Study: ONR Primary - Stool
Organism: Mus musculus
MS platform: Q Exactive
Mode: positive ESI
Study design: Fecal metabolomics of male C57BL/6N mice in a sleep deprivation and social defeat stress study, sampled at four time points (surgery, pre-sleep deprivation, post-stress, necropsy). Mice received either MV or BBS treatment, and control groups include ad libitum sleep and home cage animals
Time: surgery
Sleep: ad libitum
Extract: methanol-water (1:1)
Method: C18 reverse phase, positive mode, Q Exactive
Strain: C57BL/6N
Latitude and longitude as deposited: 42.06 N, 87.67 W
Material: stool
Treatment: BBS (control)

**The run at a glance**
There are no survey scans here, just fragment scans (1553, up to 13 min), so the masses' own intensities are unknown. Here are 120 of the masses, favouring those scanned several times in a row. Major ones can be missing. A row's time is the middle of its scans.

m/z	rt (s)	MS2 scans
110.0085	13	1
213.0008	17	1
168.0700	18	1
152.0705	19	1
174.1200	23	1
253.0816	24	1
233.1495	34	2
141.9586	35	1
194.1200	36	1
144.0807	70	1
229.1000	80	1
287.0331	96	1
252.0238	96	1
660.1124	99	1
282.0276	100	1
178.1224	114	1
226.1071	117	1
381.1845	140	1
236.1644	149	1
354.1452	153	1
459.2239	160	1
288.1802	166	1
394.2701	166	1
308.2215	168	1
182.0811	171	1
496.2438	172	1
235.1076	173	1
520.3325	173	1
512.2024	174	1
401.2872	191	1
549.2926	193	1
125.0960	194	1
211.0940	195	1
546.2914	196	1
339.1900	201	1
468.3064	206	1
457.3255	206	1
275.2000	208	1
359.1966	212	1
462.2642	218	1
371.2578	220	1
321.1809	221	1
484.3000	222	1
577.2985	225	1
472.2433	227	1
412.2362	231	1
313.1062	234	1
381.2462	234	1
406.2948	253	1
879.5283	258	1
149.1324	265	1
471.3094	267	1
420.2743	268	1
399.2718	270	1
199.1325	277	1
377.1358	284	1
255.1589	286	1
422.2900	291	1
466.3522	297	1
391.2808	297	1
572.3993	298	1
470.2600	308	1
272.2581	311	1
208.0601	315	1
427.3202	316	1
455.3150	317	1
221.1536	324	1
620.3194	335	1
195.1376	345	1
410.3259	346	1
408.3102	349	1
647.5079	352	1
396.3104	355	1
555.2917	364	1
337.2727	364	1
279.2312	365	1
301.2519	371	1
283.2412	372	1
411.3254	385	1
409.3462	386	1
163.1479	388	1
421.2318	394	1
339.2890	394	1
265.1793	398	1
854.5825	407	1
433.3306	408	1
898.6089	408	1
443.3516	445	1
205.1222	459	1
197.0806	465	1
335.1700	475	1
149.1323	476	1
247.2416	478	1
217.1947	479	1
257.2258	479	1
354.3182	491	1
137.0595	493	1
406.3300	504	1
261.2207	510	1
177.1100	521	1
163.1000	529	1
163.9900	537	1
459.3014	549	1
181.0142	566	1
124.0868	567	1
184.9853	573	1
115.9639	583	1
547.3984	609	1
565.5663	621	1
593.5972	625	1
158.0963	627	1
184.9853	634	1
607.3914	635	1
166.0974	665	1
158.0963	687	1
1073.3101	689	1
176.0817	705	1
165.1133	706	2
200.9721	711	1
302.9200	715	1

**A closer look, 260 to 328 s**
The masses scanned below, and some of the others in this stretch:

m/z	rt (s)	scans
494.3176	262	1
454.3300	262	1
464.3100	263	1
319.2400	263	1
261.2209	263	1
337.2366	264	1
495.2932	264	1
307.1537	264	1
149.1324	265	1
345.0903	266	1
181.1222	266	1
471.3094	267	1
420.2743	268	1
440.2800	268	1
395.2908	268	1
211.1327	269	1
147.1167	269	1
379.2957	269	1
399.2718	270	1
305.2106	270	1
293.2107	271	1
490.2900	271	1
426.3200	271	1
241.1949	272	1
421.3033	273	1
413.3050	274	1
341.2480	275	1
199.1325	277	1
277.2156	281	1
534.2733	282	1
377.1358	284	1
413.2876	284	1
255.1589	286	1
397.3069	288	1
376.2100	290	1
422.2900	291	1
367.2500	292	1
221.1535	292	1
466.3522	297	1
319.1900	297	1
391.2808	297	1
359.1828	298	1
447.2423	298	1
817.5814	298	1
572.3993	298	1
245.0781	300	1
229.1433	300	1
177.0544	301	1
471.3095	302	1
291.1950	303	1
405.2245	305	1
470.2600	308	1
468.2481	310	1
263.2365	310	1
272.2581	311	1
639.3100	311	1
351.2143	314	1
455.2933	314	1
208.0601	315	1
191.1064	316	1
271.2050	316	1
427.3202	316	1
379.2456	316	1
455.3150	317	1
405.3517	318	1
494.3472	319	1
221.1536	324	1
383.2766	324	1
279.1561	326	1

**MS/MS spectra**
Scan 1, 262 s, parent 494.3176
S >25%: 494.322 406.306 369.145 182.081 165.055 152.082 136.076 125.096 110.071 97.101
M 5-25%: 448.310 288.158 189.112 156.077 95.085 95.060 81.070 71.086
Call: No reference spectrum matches. Formula: undetermined. By mass alone: 156.077 C6H10N3O2+, 136.076 C8H10NO+, 125.096 C8H13O+, 110.071 C5H8N3+, 97.101 C7H13+, 95.085 C7H11+, 95.060 C5H7N2+, 81.070 C6H9+, 71.086 C5H11+. Possible markers: 136.076 (tyrosine immonium), 110.071 (histidine immonium).

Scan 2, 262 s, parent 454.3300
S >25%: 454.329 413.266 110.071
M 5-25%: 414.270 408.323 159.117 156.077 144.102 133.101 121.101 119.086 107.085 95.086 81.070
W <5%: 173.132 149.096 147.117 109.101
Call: Tentative composition C29H44NO3+. This ion alone may not settle the call.

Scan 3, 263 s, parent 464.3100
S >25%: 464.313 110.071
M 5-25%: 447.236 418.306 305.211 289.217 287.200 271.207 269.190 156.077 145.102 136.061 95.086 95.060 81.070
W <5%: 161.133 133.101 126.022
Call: Composition C25H42N3O5+; not identified further. Likely class: Carboxylic acids and derivatives. A better scan would help confirm this.
Peak formulas, by exact mass:
  m/z 81.070 C6H9+
  m/z 95.060 C5H7N2+
  m/z 95.086 C7H11+
  m/z 110.071 C5H8N3+
  m/z 133.101 C10H13+
  m/z 145.102 C11H13+
  m/z 156.077 C6H10N3O2+
  m/z 161.133 C12H17+
  m/z 269.190 C19H25O+ (C6H17N3O4 lost)
  m/z 287.200 C19H27O2+ (C6H15N3O3 lost)
  m/z 289.217 C19H29O2+ (C6H13N3O3 lost)
  m/z 305.211 C19H29O3+ (C6H13N3O2 lost)
  m/z 418.306 C24H40N3O3+ (CH2O2 lost)
  m/z 464.313 precursor

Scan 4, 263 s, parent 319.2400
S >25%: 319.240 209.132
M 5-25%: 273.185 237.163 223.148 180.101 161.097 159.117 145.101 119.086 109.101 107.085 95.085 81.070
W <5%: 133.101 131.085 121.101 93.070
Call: Tentative composition C24H31+. The call may need more than this one scan.
Peak formulas, by exact mass:
  m/z 81.070 C6H9+
  m/z 93.070 C7H9+
  m/z 95.085 C7H11+
  m/z 107.085 C8H11+
  m/z 109.101 C8H13+
  m/z 119.086 C9H11+
  m/z 121.101 C9H13+ (C15H18 lost)
  m/z 131.085 C10H11+ (C14H20 lost)
  m/z 133.101 C10H13+ (C14H18 lost)
  m/z 145.101 C11H13+ (C13H18 lost)
  m/z 159.117 C12H15+ (C12H16 lost)
  m/z 209.132 C16H17+ (C8H14 lost)
  m/z 223.148 C17H19+ (C7H12 lost)
  m/z 237.163 C18H21+ (C6H10 lost)
  m/z 319.240 precursor

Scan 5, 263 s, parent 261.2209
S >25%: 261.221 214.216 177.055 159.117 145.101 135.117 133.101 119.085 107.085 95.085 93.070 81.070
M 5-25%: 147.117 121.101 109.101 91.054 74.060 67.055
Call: Composition C18H29O+; not identified further.
Peak formulas, by exact mass:
  m/z 67.055 C5H7+ (C13H22O lost)
  m/z 81.070 C6H9+ (C12H20O lost)
  m/z 91.054 C7H7+ (C11H22O lost)
  m/z 93.070 C7H9+ (C11H20O lost)
  m/z 95.085 C7H11+ (C11H18O lost)
  m/z 107.085 C8H11+ (C10H18O lost)
  m/z 109.101 C8H13+ (C10H16O lost)
  m/z 119.085 C9H11+ (C9H18O lost)
  m/z 121.101 C9H13+ (C9H16O lost)
  m/z 133.101 C10H13+ (C8H16O lost)
  m/z 135.117 C10H15+ (C8H14O lost)
  m/z 145.101 C11H13+ (C7H16O lost)
  m/z 147.117 C11H15+ (C7H14O lost)
  m/z 159.117 C12H15+ (C6H14O lost)
  m/z 261.221 precursor

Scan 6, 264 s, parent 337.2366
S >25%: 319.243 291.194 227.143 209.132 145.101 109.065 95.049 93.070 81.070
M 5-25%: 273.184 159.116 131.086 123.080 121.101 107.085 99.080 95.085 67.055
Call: Composition C20H33O4+; not identified further.
Peak formulas, by exact mass:
  m/z 67.055 C5H7+
  m/z 81.070 C6H9+
  m/z 93.070 C7H9+
  m/z 95.049 C6H7O+
  m/z 95.085 C7H11+
  m/z 99.080 C6H11O+
  m/z 107.085 C8H11+
  m/z 109.065 C7H9O+
  m/z 121.101 C9H13+
  m/z 123.080 C8H11O+
  m/z 131.086 C10H11+
  m/z 145.101 C11H13+ (C9H20O4 lost)
  m/z 159.116 C12H15+ (C8H18O4 lost)
  m/z 273.184 C18H25O2+
  m/z 291.194 C18H27O3+ (C2H6O lost)

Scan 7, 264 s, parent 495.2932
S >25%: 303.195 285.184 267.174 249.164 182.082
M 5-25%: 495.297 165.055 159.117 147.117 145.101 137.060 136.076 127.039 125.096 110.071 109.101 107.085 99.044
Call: Ion C27H43O8+, likely [M+H]+ of C27H42O8; structure open. Likely class: Steroids and steroid derivatives. A better scan would help confirm this.
Peak formulas, by exact mass:
  m/z 99.044 C5H7O2+
  m/z 107.085 C8H11+
  m/z 109.101 C8H13+
  m/z 125.096 C8H13O+
  m/z 127.039 C6H7O3+
  m/z 137.060 C8H9O2+
  m/z 145.101 C11H13+
  m/z 147.117 C11H15+
  m/z 159.117 C12H15+
  m/z 165.055 C9H9O3+
  m/z 249.164 C19H21+
  m/z 267.174 C19H23O+
  m/z 285.184 C19H25O2+
  m/z 303.195 C19H27O3+ (C8H16O5 lost)
  m/z 495.297 precursor

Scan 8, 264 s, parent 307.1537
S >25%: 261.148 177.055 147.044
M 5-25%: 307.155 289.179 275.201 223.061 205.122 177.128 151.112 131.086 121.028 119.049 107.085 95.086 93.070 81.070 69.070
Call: Composition C17H23O5+; not identified further. A better scan would help confirm this.
Peak formulas, by exact mass:
  m/z 69.070 C5H9+
  m/z 81.070 C6H9+
  m/z 93.070 C7H9+
  m/z 95.086 C7H11+
  m/z 107.085 C8H11+
  m/z 119.049 C8H7O+ (C9H16O4 lost)
  m/z 121.028 C7H5O2+ (C10H18O3 lost)
  m/z 131.086 C10H11+ (C7H12O5 lost)
  m/z 147.044 C9H7O2+ (C8H16O3 lost)
  m/z 151.112 C10H15O+ (C7H8O4 lost)
  m/z 177.055 C10H9O3+ (C7H14O2 lost)
  m/z 177.128 C12H17O+ (C5H6O4 lost)
  m/z 205.122 C13H17O2+ (C4H6O3 lost)
  m/z 223.061 C11H11O5+ (C6H12 lost)
  m/z 261.148 C16H21O3+ (CH2O2 lost)
  m/z 307.155 precursor

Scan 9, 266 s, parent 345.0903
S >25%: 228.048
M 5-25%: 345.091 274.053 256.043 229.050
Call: Ion C17H17N2O4S+, likely [M+H]+ of C17H16N2O4S; structure open. A better scan would help confirm this.
Peak formulas, by exact mass:
  m/z 228.048 C13H10NOS+ (C4H7NO3 lost)
  m/z 256.043 C14H10NO2S+ (C3H7NO2 lost)
  m/z 274.053 C14H12NO3S+ (C3H5NO lost)
  m/z 345.091 precursor

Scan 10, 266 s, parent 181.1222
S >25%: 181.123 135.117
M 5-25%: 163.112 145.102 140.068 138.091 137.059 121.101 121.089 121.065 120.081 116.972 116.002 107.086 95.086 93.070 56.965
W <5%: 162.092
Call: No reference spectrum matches. Formula: undetermined. Precursor loses H2O to 163.112, 2 H2O to 145.102, CH2O2 to 135.117, C2H4O2 to 121.101. By mass alone: 163.112 C11H15O+, 138.091 C8H12NO+, 135.117 C10H15+, 121.101 C9H13+, 121.065 C8H9O+, 120.081 C8H10N+, 107.086 C8H11+, 95.086 C7H11+, 93.070 C7H9+. Possible markers: 120.081 (phenylalanine immonium).

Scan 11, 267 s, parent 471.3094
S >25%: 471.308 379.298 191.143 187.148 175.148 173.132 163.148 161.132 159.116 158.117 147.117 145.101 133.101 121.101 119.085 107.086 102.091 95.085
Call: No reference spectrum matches. Formula: undetermined. By mass alone: 173.132 C13H17+, 163.148 C12H19+, 161.132 C12H17+, 159.116 C12H15+, 158.117 C8H16NO2+, 147.117 C11H15+, 145.101 C11H13+, 133.101 C10H13+, 121.101 C9H13+, 119.085 C9H11+, 107.086 C8H11+, 102.091 C5H12NO+, 95.085 C7H11+.

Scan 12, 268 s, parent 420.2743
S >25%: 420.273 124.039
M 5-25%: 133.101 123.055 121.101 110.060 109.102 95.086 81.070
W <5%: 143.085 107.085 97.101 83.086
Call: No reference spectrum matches. Formula: undetermined. By mass alone: 133.101 C10H13+, 124.039 C6H6NO2+, 123.055 C6H7N2O+, 121.101 C9H13+, 110.060 C6H8NO+, 109.102 C8H13+, 95.086 C7H11+, 81.070 C6H9+.

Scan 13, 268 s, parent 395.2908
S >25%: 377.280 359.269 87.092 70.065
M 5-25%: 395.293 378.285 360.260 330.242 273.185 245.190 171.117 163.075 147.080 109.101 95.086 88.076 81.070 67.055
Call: Ion C22H39N2O4+, likely [M+H]+ of C22H38N2O4; structure open.
Peak formulas, by exact mass:
  m/z 67.055 C5H7+
  m/z 70.065 C4H8N+
  m/z 81.070 C6H9+
  m/z 87.092 C4H11N2+
  m/z 88.076 C4H10NO+
  m/z 95.086 C7H11+
  m/z 109.101 C8H13+
  m/z 147.080 C10H11O+
  m/z 163.075 C10H11O2+
  m/z 171.117 C13H15+
  m/z 245.190 C17H25O+ (C5H14N2O3 lost)
  m/z 330.242 C21H32NO2+
  m/z 359.269 C22H35N2O2+ (2 H2O lost)
  m/z 377.280 C22H37N2O3+ (H2O lost)
  m/z 395.293 precursor

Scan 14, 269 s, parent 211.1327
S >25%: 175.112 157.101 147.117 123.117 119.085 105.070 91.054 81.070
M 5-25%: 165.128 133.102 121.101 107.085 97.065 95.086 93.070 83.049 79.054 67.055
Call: A weak lead: FA 12:2;O2, C12H20O4, [M+H-H2O]+.
Peak formulas, by exact mass:
  m/z 67.055 C5H7+ (C7H12O3 lost)
  m/z 79.054 C6H7+ (C6H12O3 lost)
  m/z 81.070 C6H9+ (C6H10O3 lost)
  m/z 83.049 C5H7O+ (C7H12O2 lost)
  m/z 91.054 C7H7+ (C5H12O3 lost)
  m/z 93.070 C7H9+ (C5H10O3 lost)
  m/z 95.086 C7H11+ (C5H8O3 lost)
  m/z 97.065 C6H9O+ (C6H10O2 lost)
  m/z 105.070 C8H9+ (C4H10O3 lost)
  m/z 107.085 C8H11+ (C4H8O3 lost)
  m/z 119.085 C9H11+ (C3H8O3 lost)
  m/z 121.101 C9H13+ (C3H6O3 lost)
  m/z 123.117 C9H15+ (C3H4O3 lost)
  m/z 133.102 C10H13+ (C2H6O3 lost)
  m/z 147.117 C11H15+ (CH2O2 + H2O lost)
  m/z 157.101 C12H13+ (3 H2O lost)
  m/z 165.128 C11H17O+ (CH2O2 lost)
  m/z 175.112 C12H15O+ (2 H2O lost)

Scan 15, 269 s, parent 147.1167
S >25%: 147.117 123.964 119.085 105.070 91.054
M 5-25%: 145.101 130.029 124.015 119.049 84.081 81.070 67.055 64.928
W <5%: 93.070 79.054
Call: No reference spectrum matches. Formula: undetermined. Precursor loses C2H4 to 119.085, C3H6 to 105.070, C4H8 to 91.054. By mass alone: 145.101 C11H13+, 119.085 C9H11+, 105.070 C8H9+, 91.054 C7H7+, 81.070 C6H9+, 67.055 C5H7+. Possible markers: 91.054 (benzyl or tropylium).

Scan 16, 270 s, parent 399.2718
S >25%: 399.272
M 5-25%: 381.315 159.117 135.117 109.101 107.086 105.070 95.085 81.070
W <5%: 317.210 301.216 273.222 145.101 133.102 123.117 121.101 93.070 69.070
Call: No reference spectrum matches. Formula: undetermined. By mass alone: 159.117 C12H15+, 145.101 C11H13+, 135.117 C10H15+, 133.102 C10H13+, 123.117 C9H15+, 121.101 C9H13+, 109.101 C8H13+, 107.086 C8H11+, 105.070 C8H9+, 95.085 C7H11+, 93.070 C7H9+, 81.070 C6H9+, 69.070 C5H9+.

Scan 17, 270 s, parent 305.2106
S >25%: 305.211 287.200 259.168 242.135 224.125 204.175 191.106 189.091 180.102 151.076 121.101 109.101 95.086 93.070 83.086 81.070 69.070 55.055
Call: Tentative composition C19H29O3+.
Peak formulas, by exact mass:
  m/z 55.055 C4H7+
  m/z 69.070 C5H9+
  m/z 81.070 C6H9+
  m/z 83.086 C6H11+
  m/z 93.070 C7H9+
  m/z 95.086 C7H11+
  m/z 109.101 C8H13+ (C11H16O3 lost)
  m/z 121.101 C9H13+ (C10H16O3 lost)
  m/z 151.076 C9H11O2+ (C10H18O lost)
  m/z 189.091 C12H13O2+ (C7H16O lost)
  m/z 191.106 C12H15O2+ (C7H14O lost)
  m/z 287.200 C19H27O2+ (H2O lost)
  m/z 305.211 precursor

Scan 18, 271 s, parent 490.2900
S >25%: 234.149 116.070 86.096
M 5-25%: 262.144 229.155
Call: Tentative composition C26H40N3O6+.
Peak formulas, by exact mass:
  m/z 86.096 C5H12N+
  m/z 116.070 C5H10NO2+
  m/z 229.155 C11H21N2O3+
  m/z 234.149 C14H20NO2+
  m/z 262.144 C15H20NO3+

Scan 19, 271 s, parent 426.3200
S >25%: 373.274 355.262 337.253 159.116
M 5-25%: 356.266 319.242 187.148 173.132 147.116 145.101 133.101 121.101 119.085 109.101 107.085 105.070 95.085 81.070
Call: Likely Muricholic acid, CC(CCC(=O)O)C1CCC2C3C(O)C(O)C4CC(O)CCC4(C)C3CCC12C (C24H40O5, [M+NH4]+). Likely class: Steroids and steroid derivatives.
Candidates for C24H40O5 [M+NH4]+, with the chance of each:
  Muricholic acid, CC(CCC(=O)O)C1CCC2C3C(O)C(O)C4CC(O)CCC4(C)C3CCC12C 0.72
  CC(CCC(=O)O)C1CCC2C3C(O)CC4CC(O)CCC4(C)C3C(O)CC12C 0.05
  none of these 0.23
Peak formulas, by exact mass:
  m/z 81.070 C6H9+
  m/z 95.085 C7H11+
  m/z 105.070 C8H9+
  m/z 107.085 C8H11+
  m/z 109.101 C8H13+
  m/z 119.085 C9H11+
  m/z 121.101 C9H13+
  m/z 133.101 C10H13+
  m/z 145.101 C11H13+
  m/z 147.116 C11H15+
  m/z 159.116 C12H15+
  m/z 173.132 C13H17+
  m/z 187.148 C14H19+
  m/z 337.253 C24H33O+
  m/z 355.262 C24H35O2+
  m/z 373.274 C24H37O3+ (2 H2O + NH3 lost)

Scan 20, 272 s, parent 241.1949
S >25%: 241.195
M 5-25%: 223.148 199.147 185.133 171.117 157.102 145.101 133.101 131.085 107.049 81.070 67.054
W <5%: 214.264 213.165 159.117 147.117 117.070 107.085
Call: Tentative composition C18H25+.
Peak formulas, by exact mass:
  m/z 67.054 C5H7+ (C13H18 lost)
  m/z 81.070 C6H9+ (C12H16 lost)
  m/z 107.085 C8H11+ (C10H14 lost)
  m/z 117.070 C9H9+ (C9H16 lost)
  m/z 131.085 C10H11+ (C8H14 lost)
  m/z 133.101 C10H13+ (C8H12 lost)
  m/z 145.101 C11H13+ (C7H12 lost)
  m/z 147.117 C11H15+ (C7H10 lost)
  m/z 157.102 C12H13+ (C6H12 lost)
  m/z 159.117 C12H15+ (C6H10 lost)
  m/z 171.117 C13H15+ (C5H10 lost)
  m/z 185.133 C14H17+ (C4H8 lost)
  m/z 199.147 C15H19+ (C3H6 lost)
  m/z 213.165 C16H21+ (C2H4 lost)
  m/z 241.195 precursor

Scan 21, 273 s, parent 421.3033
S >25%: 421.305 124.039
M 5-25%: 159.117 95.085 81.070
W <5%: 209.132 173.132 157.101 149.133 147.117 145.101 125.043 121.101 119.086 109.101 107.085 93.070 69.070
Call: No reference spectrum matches. Formula: undetermined. By mass alone: 173.132 C13H17+, 159.117 C12H15+, 157.101 C12H13+, 149.133 C11H17+, 147.117 C11H15+, 145.101 C11H13+, 124.039 C6H6NO2+, 121.101 C9H13+, 119.086 C9H11+, 109.101 C8H13+, 107.085 C8H11+, 95.085 C7H11+, 93.070 C7H9+, 81.070 C6H9+, 69.070 C5H9+.

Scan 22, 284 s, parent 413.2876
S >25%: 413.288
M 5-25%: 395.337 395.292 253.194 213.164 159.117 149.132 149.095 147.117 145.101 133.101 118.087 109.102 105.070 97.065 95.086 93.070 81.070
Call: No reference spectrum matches. Formula: undetermined. By mass alone: 159.117 C12H15+, 149.132 C11H17+, 147.117 C11H15+, 145.101 C11H13+, 133.101 C10H13+, 118.087 C5H12NO2+, 109.102 C8H13+, 105.070 C8H9+, 97.065 C6H9O+, 95.086 C7H11+, 93.070 C7H9+, 81.070 C6H9+.

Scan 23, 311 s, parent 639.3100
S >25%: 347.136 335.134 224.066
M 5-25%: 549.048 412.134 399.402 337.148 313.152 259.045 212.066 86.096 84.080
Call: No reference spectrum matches. Formula: undetermined. By mass alone: 86.096 C5H12N+, 84.080 C5H10N+.

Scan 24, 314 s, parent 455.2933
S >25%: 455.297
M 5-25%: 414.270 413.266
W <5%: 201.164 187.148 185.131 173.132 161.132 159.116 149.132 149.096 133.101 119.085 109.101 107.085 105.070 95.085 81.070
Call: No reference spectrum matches. Formula: undetermined. By mass alone: 173.132 C13H17+, 161.132 C12H17+, 159.116 C12H15+, 149.132 C11H17+, 149.096 C10H13O+, 133.101 C10H13+, 119.085 C9H11+, 109.101 C8H13+, 107.085 C8H11+, 105.070 C8H9+, 95.085 C7H11+, 81.070 C6H9+.

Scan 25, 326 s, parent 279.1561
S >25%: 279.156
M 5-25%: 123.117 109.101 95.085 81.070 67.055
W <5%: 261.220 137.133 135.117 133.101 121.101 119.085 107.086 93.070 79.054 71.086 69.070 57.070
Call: Tentative composition C14H24NaO4+.
Peak formulas, by exact mass:
  m/z 57.070 C4H9+
  m/z 67.055 C5H7+
  m/z 69.070 C5H9+
  m/z 71.086 C5H11+
  m/z 79.054 C6H7+
  m/z 81.070 C6H9+ (C8H15NaO4 lost)
  m/z 93.070 C7H9+ (C7H15NaO4 lost)
  m/z 95.085 C7H11+ (C7H13NaO4 lost)
  m/z 107.086 C8H11+ (C6H13NaO4 lost)
  m/z 109.101 C8H13+ (C6H11NaO4 lost)
  m/z 119.085 C9H11+
  m/z 121.101 C9H13+ (C5H11NaO4 lost)
  m/z 123.117 C9H15+ (C5H9NaO4 lost)
  m/z 133.101 C10H13+
  m/z 135.117 C10H15+ (C4H9NaO4 lost)
  m/z 137.133 C10H17+ (C4H7NaO4 lost)
  m/z 279.156 precursor

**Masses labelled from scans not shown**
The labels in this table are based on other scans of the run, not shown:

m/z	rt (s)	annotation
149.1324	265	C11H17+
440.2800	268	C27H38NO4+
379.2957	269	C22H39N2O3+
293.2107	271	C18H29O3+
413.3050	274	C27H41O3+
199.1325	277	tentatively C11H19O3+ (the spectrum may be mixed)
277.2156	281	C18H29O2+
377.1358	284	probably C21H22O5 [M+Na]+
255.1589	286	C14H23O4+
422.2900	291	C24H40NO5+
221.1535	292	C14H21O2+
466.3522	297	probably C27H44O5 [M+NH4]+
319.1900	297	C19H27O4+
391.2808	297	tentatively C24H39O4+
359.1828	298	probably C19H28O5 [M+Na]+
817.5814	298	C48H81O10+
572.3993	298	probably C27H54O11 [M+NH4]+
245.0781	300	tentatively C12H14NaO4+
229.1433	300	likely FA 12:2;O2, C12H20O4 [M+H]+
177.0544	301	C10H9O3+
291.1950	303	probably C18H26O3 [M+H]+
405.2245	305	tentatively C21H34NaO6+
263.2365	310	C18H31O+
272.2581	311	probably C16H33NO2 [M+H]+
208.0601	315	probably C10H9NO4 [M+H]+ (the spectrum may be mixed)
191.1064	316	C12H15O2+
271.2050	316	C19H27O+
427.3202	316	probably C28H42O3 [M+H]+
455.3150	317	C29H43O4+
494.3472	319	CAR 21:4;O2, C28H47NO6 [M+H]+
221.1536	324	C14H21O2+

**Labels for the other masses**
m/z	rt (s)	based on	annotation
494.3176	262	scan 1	unlabelled
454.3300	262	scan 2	tentatively C29H44NO3+
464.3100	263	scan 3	probably C25H42N3O5+
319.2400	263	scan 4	tentatively C24H31+
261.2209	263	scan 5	C18H29O+
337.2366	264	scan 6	C20H33O4+
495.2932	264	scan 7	probably C27H42O8 [M+H]+
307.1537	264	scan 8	probably C17H23O5+
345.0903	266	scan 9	probably C17H16N2O4S [M+H]+
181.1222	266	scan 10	unlabelled
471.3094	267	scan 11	unlabelled
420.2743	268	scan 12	unlabelled
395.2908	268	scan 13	probably C22H38N2O4 [M+H]+
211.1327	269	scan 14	tentatively FA 12:2;O2, C12H20O4 [M+H-H2O]+
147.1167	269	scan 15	unlabelled
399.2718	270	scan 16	unlabelled
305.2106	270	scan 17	tentatively C19H29O3+
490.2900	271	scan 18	tentatively C26H40N3O6+
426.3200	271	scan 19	likely Muricholic acid, C24H40O5 [M+NH4]+
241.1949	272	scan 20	tentatively C18H25+
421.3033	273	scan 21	unlabelled
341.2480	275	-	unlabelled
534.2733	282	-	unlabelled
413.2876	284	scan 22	unlabelled
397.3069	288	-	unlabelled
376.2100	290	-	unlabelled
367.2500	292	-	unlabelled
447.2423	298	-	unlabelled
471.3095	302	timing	probably [M+Na]+ of the molecule that gives 466.3522 (C27H44O5)
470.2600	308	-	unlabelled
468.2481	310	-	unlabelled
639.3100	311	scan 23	unlabelled
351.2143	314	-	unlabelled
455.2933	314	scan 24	unlabelled
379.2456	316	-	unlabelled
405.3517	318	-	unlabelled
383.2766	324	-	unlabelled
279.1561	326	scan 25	tentatively C14H24NaO4+

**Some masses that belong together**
- At 297 s, 2 masses probably come from one molecule, C27H44O5: 466.3522 [M+NH4]+ and 471.3095 [M+Na]+.